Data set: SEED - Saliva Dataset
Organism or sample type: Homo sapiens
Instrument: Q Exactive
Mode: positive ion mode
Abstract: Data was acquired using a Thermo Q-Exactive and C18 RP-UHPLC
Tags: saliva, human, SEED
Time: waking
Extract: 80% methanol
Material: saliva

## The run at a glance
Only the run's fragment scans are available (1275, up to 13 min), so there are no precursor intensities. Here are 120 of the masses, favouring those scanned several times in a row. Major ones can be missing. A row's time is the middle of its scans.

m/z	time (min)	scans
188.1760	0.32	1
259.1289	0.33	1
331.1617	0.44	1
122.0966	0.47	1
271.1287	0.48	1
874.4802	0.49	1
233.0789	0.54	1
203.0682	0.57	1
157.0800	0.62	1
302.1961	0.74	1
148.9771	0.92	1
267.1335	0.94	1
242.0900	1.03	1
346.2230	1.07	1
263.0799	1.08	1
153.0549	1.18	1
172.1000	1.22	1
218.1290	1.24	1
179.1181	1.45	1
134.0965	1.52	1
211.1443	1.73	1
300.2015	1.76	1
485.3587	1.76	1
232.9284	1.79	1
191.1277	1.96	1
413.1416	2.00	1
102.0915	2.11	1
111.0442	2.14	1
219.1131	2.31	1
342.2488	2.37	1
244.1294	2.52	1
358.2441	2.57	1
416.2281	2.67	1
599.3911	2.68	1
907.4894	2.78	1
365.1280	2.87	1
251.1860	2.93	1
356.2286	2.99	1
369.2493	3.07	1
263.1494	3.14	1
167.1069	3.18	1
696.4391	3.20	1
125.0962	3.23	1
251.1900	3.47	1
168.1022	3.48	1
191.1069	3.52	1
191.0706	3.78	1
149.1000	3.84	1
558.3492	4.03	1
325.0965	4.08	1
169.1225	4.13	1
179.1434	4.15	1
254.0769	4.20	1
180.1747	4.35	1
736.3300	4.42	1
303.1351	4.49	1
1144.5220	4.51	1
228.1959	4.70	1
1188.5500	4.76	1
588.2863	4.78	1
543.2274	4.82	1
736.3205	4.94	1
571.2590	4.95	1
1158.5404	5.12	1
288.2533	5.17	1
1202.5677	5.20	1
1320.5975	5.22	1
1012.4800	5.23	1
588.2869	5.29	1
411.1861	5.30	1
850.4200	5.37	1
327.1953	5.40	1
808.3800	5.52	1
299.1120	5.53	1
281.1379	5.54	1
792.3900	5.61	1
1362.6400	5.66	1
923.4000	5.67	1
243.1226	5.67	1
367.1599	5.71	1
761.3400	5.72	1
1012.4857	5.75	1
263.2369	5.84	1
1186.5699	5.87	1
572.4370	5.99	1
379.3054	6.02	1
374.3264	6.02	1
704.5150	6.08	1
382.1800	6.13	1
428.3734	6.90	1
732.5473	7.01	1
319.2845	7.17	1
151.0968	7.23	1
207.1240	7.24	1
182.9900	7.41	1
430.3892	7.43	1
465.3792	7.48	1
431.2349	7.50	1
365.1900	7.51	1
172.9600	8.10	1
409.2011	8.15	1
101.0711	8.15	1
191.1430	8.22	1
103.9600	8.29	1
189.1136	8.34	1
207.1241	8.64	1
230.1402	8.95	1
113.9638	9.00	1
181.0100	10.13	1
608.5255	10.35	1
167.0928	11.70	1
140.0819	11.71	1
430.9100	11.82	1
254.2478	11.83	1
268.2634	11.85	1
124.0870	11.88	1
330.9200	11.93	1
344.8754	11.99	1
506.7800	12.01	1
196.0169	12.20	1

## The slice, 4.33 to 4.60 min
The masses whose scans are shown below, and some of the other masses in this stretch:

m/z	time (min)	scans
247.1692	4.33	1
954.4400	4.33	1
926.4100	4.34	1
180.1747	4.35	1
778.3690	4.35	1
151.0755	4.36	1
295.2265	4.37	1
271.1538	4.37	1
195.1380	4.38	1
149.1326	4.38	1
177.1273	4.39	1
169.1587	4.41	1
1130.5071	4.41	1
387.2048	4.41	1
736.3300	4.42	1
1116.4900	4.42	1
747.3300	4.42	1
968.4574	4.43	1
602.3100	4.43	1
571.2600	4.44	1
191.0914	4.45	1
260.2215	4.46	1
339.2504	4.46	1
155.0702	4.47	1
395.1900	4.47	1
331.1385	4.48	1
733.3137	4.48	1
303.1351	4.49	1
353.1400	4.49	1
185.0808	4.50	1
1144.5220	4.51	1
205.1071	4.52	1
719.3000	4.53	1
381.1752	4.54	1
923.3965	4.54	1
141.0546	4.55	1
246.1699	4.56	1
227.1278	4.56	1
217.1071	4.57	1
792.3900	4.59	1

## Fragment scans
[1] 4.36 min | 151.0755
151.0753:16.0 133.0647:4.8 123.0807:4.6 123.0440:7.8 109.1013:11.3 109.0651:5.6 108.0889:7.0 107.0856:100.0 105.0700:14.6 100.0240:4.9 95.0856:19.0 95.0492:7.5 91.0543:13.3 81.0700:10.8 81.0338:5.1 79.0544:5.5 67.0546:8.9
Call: Likely formula C9H10O2 ([M+H]+, ion C9H11O2+).
Peaks: 151.0753: C9H11O2+ (precursor) | 133.0647: C9H9O+ | 123.0807: C8H11O+ | 123.0440: C7H7O2+ | 109.0651: C7H9O+ | 107.0856: C8H11+ | 105.0700: C8H9+ | 95.0856: C7H11+ | 95.0492: C6H7O+ | 91.0543: C7H7+ | 81.0700: C6H9+ | 81.0338: C5H5O+ | 79.0544: C6H7+ | 67.0546: C5H7+

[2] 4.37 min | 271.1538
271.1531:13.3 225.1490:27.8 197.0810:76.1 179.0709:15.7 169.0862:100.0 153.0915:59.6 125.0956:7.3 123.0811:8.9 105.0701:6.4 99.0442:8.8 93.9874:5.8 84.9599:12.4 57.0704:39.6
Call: Likely formula C14H22O5 ([M+H]+, ion C14H23O5+).
Peaks: 271.1531: C14H23O5+ (precursor) | 225.1490: C13H21O3+ | 197.0810: C10H13O4+ | 169.0862: C9H13O3+ | 153.0915: C9H13O2+ | 125.0956: C8H13O+ | 123.0811: C8H11O+ | 105.0701: C8H9+ | 99.0442: C5H7O2+ | 57.0704: C4H9+

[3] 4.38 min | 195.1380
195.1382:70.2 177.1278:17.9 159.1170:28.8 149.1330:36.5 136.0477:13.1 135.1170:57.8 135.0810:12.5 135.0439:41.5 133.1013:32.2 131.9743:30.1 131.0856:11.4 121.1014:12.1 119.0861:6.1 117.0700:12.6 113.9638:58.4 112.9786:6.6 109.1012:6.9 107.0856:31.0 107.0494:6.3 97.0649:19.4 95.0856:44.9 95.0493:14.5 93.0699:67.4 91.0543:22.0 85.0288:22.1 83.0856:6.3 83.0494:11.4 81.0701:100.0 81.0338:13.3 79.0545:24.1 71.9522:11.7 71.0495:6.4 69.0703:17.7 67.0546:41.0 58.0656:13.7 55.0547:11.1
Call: Likely formula C12H18O2 ([M+H]+, ion C12H19O2+). Class: Lactones.
Peaks: 195.1382: C12H19O2+ (precursor) | 177.1278: C12H17O+ | 159.1170: C12H15+ | 149.1330: C11H17+ | 135.1170: C10H15+ | 135.0810: C9H11O+ | 133.1013: C10H13+ | 131.0856: C10H11+ | 121.1014: C9H13+ | 119.0861: C9H11+ | 117.0700: C9H9+ | 109.1012: C8H13+ | 107.0856: C8H11+ | 107.0494: C7H7O+ | 97.0649: C6H9O+ | 95.0856: C7H11+ | 95.0493: C6H7O+ | 93.0699: C7H9+ | 91.0543: C7H7+ | 85.0288: C4H5O2+ | 83.0856: C6H11+ | 83.0494: C5H7O+ | 81.0701: C6H9+ | 81.0338: C5H5O+ | 79.0545: C6H7+ | 71.0495: C4H7O+ | 69.0703: C5H9+ | 67.0546: C5H7+ | 55.0547: C4H7+

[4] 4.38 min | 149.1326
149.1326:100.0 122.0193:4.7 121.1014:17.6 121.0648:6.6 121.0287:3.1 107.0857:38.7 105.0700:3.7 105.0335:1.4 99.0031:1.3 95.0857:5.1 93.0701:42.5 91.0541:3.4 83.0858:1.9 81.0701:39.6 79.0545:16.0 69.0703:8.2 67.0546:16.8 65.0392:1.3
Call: Composition C11H17+; not identified further.
Peaks: 149.1326: C11H17+ (precursor) | 121.1014: C9H13+ | 107.0857: C8H11+ | 105.0700: C8H9+ | 95.0857: C7H11+ | 93.0701: C7H9+ | 91.0541: C7H7+ | 83.0858: C6H11+ | 81.0701: C6H9+ | 79.0545: C6H7+ | 69.0703: C5H9+ | 67.0546: C5H7+

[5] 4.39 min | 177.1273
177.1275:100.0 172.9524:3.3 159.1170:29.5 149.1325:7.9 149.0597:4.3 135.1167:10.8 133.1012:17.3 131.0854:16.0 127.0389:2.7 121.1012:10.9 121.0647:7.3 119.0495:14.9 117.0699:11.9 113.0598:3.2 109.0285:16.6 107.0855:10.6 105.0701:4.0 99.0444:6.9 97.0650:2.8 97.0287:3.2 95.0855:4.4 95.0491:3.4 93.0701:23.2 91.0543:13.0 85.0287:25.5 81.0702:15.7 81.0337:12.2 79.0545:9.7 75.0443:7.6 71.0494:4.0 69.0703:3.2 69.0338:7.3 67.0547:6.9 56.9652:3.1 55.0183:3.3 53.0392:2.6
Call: Appears at about the same time as scan 3, and together they fit one molecule, C12H18O2, as [M+H]+ there and [M+H-H2O]+ here. So this ion is probably C12H17O+.
Peaks: 177.1275: C12H17O+ (precursor) | 159.1170: C12H15+ | 149.1325: C11H17+ | 135.1167: C10H15+ | 133.1012: C10H13+ | 131.0854: C10H11+ | 121.1012: C9H13+ | 121.0647: C8H9O+ | 119.0495: C8H7O+ | 117.0699: C9H9+ | 107.0855: C8H11+ | 105.0701: C8H9+ | 97.0650: C6H9O+ | 95.0855: C7H11+ | 95.0491: C6H7O+ | 93.0701: C7H9+ | 91.0543: C7H7+ | 81.0702: C6H9+ | 81.0337: C5H5O+ | 79.0545: C6H7+ | 71.0494: C4H7O+ | 69.0703: C5H9+ | 69.0338: C4H5O+ | 67.0547: C5H7+ | 55.0183: C3H3O+ | 53.0392: C4H5+

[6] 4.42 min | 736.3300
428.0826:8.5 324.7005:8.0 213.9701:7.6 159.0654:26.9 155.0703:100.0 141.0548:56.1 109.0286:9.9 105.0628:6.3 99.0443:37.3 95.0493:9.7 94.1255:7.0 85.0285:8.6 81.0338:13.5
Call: Low-mass fragments fit 159.0654 C7H11O4+, 155.0703 C8H11O3+, 141.0548 C7H9O3+, 109.0286 C6H5O2+, 99.0443 C5H7O2+, 95.0493 C6H7O+, 85.0285 C4H5O2+, 81.0338 C5H5O+. Tentative formulas, best first: C38H51NNaO12+, score 0.10.

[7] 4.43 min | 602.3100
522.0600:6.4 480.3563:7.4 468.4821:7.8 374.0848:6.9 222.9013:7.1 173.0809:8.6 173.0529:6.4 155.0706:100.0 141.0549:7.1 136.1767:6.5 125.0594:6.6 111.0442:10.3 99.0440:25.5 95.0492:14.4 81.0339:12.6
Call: Low-mass fragments fit 155.0706 C8H11O3+, 141.0549 C7H9O3+, 111.0442 C6H7O2+, 99.0440 C5H7O2+, 95.0492 C6H7O+, 81.0339 C5H5O+.

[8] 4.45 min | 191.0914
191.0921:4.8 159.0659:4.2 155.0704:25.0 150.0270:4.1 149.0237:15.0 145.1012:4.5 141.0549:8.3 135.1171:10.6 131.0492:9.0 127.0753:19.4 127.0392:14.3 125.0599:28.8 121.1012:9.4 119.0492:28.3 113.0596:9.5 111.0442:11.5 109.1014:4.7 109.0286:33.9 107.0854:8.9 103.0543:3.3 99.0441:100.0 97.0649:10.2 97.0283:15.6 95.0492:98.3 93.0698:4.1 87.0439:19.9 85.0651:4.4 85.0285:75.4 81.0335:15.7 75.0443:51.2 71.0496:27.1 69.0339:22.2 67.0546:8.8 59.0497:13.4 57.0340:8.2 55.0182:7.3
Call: Composition C8H15O5+; not identified further.
Chance of each structure: 2,3-dimethoxy-6,8-dioxabicyclo[3.2.1]octan-4-ol, COC1C2COC(O2)C(O)C1OC as [M+H]+ 0.10 | COCC1OC(O)C(OC)C(O)C1O as [M+H-H2O]+ 0.09 | none of these 0.81
Peaks: 191.0921: C8H15O5+ (precursor) | 159.0659: C7H11O4+ | 155.0704: C8H11O3+ | 141.0549: C7H9O3+ | 127.0753: C7H11O2+ | 127.0392: C6H7O3+ | 125.0599: C7H9O2+ | 119.0492: C8H7O+ | 113.0596: C6H9O2+ | 111.0442: C6H7O2+ | 109.0286: C6H5O2+ | 99.0441: C5H7O2+ | 97.0649: C6H9O+ | 97.0283: C5H5O2+ | 95.0492: C6H7O+ | 93.0698: C7H9+ | 87.0439: C4H7O2+ | 85.0651: C5H9O+ | 85.0285: C4H5O2+ | 81.0335: C5H5O+ | 75.0443: C3H7O2+ | 71.0496: C4H7O+ | 69.0339: C4H5O+ | 67.0546: C5H7+ | 59.0497: C3H7O+ | 57.0340: C3H5O+ | 55.0182: C3H3O+

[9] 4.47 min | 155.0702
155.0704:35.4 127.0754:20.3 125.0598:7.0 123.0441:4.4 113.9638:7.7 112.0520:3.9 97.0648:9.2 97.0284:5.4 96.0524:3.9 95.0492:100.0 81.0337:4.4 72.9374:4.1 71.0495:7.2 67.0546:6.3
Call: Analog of 3,4-Dimethoxy-5-hydroxybenzaldehyde (COc1cc(C=O)cc(O)c1OC); mass difference -27.9949, -CO. 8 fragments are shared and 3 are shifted. That gives C8H10O3 ([M+H]+). The formula is firmer than the structure.
Peaks: 155.0704: C8H11O3+ (precursor) | 127.0754: C7H11O2+ | 123.0441: C7H7O2+ | 97.0284: C5H5O2+ | 95.0492: C6H7O+ | 67.0546: C5H7+

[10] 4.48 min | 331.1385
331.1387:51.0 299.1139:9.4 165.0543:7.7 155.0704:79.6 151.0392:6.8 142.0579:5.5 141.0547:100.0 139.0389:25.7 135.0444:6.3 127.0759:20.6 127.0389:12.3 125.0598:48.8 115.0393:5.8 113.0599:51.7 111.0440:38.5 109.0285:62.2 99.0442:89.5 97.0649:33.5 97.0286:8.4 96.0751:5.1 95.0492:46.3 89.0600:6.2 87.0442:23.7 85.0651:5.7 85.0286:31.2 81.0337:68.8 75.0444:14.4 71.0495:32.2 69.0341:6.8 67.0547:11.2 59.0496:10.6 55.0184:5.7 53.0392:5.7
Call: Best ion formula, uncertain: C15H23O8+.
Peaks: 331.1387: C15H23O8+ (precursor) | 299.1139: C14H19O7+ | 165.0543: C9H9O3+ | 155.0704: C8H11O3+ | 151.0392: C8H7O3+ | 141.0547: C7H9O3+ | 139.0389: C7H7O3+ | 135.0444: C8H7O2+ | 127.0759: C7H11O2+ | 127.0389: C6H7O3+ | 125.0598: C7H9O2+ | 115.0393: C5H7O3+ | 113.0599: C6H9O2+ | 111.0440: C6H7O2+ | 109.0285: C6H5O2+ | 99.0442: C5H7O2+ | 97.0649: C6H9O+ | 97.0286: C5H5O2+ | 95.0492: C6H7O+ | 89.0600: C4H9O2+ | 87.0442: C4H7O2+ | 85.0651: C5H9O+ | 85.0286: C4H5O2+ | 81.0337: C5H5O+ | 75.0444: C3H7O2+ | 71.0495: C4H7O+ | 69.0341: C4H5O+ | 67.0547: C5H7+ | 59.0496: C3H7O+ | 55.0184: C3H3O+ | 53.0392: C4H5+

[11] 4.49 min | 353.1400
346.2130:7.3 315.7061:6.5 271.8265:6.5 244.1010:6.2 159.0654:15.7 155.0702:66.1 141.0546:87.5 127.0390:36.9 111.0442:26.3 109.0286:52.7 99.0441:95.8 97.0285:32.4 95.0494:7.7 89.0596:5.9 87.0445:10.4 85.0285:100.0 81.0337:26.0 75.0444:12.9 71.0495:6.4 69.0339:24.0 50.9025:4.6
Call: Low-mass fragments fit 159.0654 C7H11O4+, 155.0702 C8H11O3+, 141.0546 C7H9O3+, 127.0390 C6H7O3+, 111.0442 C6H7O2+, 109.0286 C6H5O2+, 99.0441 C5H7O2+, 97.0285 C5H5O2+, 95.0494 C6H7O+, 89.0596 C4H9O2+, 87.0445 C4H7O2+, 85.0285 C4H5O2+, 81.0337 C5H5O+, 75.0444 C3H7O2+, 71.0495 C4H7O+, 69.0339 C4H5O+. Tentative formulas, best first: C21H21O5+, score 0.32.

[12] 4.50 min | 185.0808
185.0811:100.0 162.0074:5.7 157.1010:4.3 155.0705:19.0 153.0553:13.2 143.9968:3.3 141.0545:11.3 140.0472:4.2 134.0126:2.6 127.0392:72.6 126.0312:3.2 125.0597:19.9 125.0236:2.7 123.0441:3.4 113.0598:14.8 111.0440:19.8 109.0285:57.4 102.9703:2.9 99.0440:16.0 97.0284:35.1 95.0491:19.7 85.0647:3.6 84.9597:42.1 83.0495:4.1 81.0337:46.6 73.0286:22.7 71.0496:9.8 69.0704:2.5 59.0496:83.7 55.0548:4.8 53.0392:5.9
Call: Composition C9H13O4+; not identified further.
Peaks: 185.0811: C9H13O4+ (precursor) | 155.0705: C8H11O3+ | 153.0553: C8H9O3+ | 141.0545: C7H9O3+ | 127.0392: C6H7O3+ | 125.0597: C7H9O2+ | 123.0441: C7H7O2+ | 113.0598: C6H9O2+ | 111.0440: C6H7O2+ | 109.0285: C6H5O2+ | 99.0440: C5H7O2+ | 97.0284: C5H5O2+ | 95.0491: C6H7O+ | 85.0647: C5H9O+ | 83.0495: C5H7O+ | 81.0337: C5H5O+ | 73.0286: C3H5O2+ | 71.0496: C4H7O+ | 59.0496: C3H7O+ | 55.0548: C4H7+ | 53.0392: C4H5+

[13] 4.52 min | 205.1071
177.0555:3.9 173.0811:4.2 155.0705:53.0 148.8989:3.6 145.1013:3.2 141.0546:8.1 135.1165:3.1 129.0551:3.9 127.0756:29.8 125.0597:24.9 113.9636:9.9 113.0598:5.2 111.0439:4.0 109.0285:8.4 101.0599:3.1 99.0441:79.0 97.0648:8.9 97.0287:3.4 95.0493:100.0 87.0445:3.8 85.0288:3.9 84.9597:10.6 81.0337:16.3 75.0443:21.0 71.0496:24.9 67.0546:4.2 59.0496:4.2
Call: Composition C9H17O5+; not identified further.
Peaks: 173.0811: C8H13O4+ | 155.0705: C8H11O3+ | 141.0546: C7H9O3+ | 127.0756: C7H11O2+ | 125.0597: C7H9O2+ | 113.0598: C6H9O2+ | 111.0439: C6H7O2+ | 109.0285: C6H5O2+ | 99.0441: C5H7O2+ | 97.0648: C6H9O+ | 95.0493: C6H7O+ | 81.0337: C5H5O+ | 75.0443: C3H7O2+ | 71.0496: C4H7O+ | 67.0546: C5H7+ | 59.0496: C3H7O+

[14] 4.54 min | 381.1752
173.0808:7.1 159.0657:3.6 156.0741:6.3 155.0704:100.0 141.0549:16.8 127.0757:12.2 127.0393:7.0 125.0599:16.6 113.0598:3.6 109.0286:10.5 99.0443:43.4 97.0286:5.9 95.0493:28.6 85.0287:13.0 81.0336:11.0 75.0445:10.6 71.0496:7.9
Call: Composition C16H29O10+; not identified further.
Peaks: 173.0808: C8H13O4+ | 155.0704: C8H11O3+ | 141.0549: C7H9O3+ | 127.0757: C7H11O2+ | 127.0393: C6H7O3+ | 125.0599: C7H9O2+ | 109.0286: C6H5O2+ | 99.0443: C5H7O2+ | 97.0286: C5H5O2+ | 95.0493: C6H7O+ | 85.0287: C4H5O2+ | 81.0336: C5H5O+ | 75.0445: C3H7O2+ | 71.0496: C4H7O+

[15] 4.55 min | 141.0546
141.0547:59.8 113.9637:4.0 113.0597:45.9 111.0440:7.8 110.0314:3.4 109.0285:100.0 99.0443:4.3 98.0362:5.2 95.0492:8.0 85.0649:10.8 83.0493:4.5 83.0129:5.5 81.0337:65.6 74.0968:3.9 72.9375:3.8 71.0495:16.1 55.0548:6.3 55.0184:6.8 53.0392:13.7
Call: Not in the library, but it fragments like Phloroglucinol (Oc1cc(O)cc(O)c1) offset by +14.0157 = +CH2. (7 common, 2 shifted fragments) So [M+H]+ of C7H8O3. The formula is firmer than the structure.
Peaks: 141.0547: C7H9O3+ (precursor) | 113.0597: C6H9O2+ | 109.0285: C6H5O2+ | 99.0443: C5H7O2+ | 95.0492: C6H7O+ | 85.0649: C5H9O+ | 83.0129: C4H3O2+ | 81.0337: C5H5O+ | 71.0495: C4H7O+ | 53.0392: C4H5+

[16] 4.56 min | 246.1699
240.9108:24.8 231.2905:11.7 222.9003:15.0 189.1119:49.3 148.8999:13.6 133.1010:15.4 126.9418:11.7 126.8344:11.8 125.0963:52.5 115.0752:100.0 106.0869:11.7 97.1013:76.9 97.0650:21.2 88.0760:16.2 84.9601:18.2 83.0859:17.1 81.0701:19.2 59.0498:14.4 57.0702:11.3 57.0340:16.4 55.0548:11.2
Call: Composition C12H24NO4+; not identified further.
Peaks: 189.1119: C9H17O4+ | 133.1010: C10H13+ | 125.0963: C8H13O+ | 115.0752: C6H11O2+ | 97.1013: C7H13+ | 97.0650: C6H9O+ | 83.0859: C6H11+ | 81.0701: C6H9+ | 59.0498: C3H7O+ | 57.0702: C4H9+ | 57.0340: C3H5O+ | 55.0548: C4H7+

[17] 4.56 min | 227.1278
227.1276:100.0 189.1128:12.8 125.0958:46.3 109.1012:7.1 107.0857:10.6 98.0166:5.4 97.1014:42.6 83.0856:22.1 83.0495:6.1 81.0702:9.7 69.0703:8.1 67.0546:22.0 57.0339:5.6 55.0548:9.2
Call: Composition C12H19O4+; not identified further.
Peaks: 227.1276: C12H19O4+ (precursor) | 189.1128: C9H17O4+ | 125.0958: C8H13O+ | 109.1012: C8H13+ | 107.0857: C8H11+ | 97.1014: C7H13+ | 83.0856: C6H11+ | 83.0495: C5H7O+ | 81.0702: C6H9+ | 69.0703: C5H9+ | 67.0546: C5H7+ | 57.0339: C3H5O+ | 55.0548: C4H7+

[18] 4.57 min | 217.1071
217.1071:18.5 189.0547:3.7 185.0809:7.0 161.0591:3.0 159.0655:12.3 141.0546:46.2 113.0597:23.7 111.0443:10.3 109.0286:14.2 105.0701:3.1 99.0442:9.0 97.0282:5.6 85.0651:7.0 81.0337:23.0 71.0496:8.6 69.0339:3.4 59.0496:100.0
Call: Composition C10H17O5+; not identified further.
Peaks: 217.1071: C10H17O5+ (precursor) | 185.0809: C9H13O4+ | 159.0655: C7H11O4+ | 141.0546: C7H9O3+ | 113.0597: C6H9O2+ | 111.0443: C6H7O2+ | 109.0286: C6H5O2+ | 99.0442: C5H7O2+ | 97.0282: C5H5O2+ | 85.0651: C5H9O+ | 81.0337: C5H5O+ | 71.0496: C4H7O+ | 59.0496: C3H7O+

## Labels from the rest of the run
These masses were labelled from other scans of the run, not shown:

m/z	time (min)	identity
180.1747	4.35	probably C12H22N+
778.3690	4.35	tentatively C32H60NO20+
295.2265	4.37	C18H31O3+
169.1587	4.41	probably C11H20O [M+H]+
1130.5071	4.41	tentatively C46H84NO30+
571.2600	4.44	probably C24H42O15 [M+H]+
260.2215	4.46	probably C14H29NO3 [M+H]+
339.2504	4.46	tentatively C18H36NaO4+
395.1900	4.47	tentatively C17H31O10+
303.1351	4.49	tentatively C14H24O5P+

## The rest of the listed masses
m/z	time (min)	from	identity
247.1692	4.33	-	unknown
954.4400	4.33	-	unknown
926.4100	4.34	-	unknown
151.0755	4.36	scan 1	probably C9H10O2 [M+H]+
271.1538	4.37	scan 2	probably C14H22O5 [M+H]+
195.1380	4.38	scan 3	probably C12H18O2 [M+H]+
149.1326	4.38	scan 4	C11H17+
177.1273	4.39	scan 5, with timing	probably [M+H-H2O]+ of the molecule that gives 195.1380 (C12H18O2)
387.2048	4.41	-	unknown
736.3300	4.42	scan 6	unknown
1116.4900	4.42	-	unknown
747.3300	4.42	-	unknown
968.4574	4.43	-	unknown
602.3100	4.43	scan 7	unknown
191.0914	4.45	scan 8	C8H15O5+
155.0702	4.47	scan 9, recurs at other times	probably C8H10O3 [M+H]+ (perhaps background, or a peak's tail)
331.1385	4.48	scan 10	tentatively C15H23O8+
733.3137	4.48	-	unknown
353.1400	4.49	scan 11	unknown
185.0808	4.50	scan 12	C9H13O4+
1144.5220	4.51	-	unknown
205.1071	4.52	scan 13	C9H17O5+
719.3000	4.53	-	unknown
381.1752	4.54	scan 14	C16H29O10+
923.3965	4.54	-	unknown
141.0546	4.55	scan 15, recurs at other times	probably C7H8O3 [M+H]+ (perhaps background, or a peak's tail)
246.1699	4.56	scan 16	C12H24NO4+
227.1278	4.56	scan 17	C12H19O4+
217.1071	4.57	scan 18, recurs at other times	C10H17O5+ (perhaps background, or a peak's tail)
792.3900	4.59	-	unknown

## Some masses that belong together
- At 4.38 min, 2 masses probably come from one molecule, C12H18O2: 195.1380 [M+H]+ and 177.1273 [M+H-H2O]+.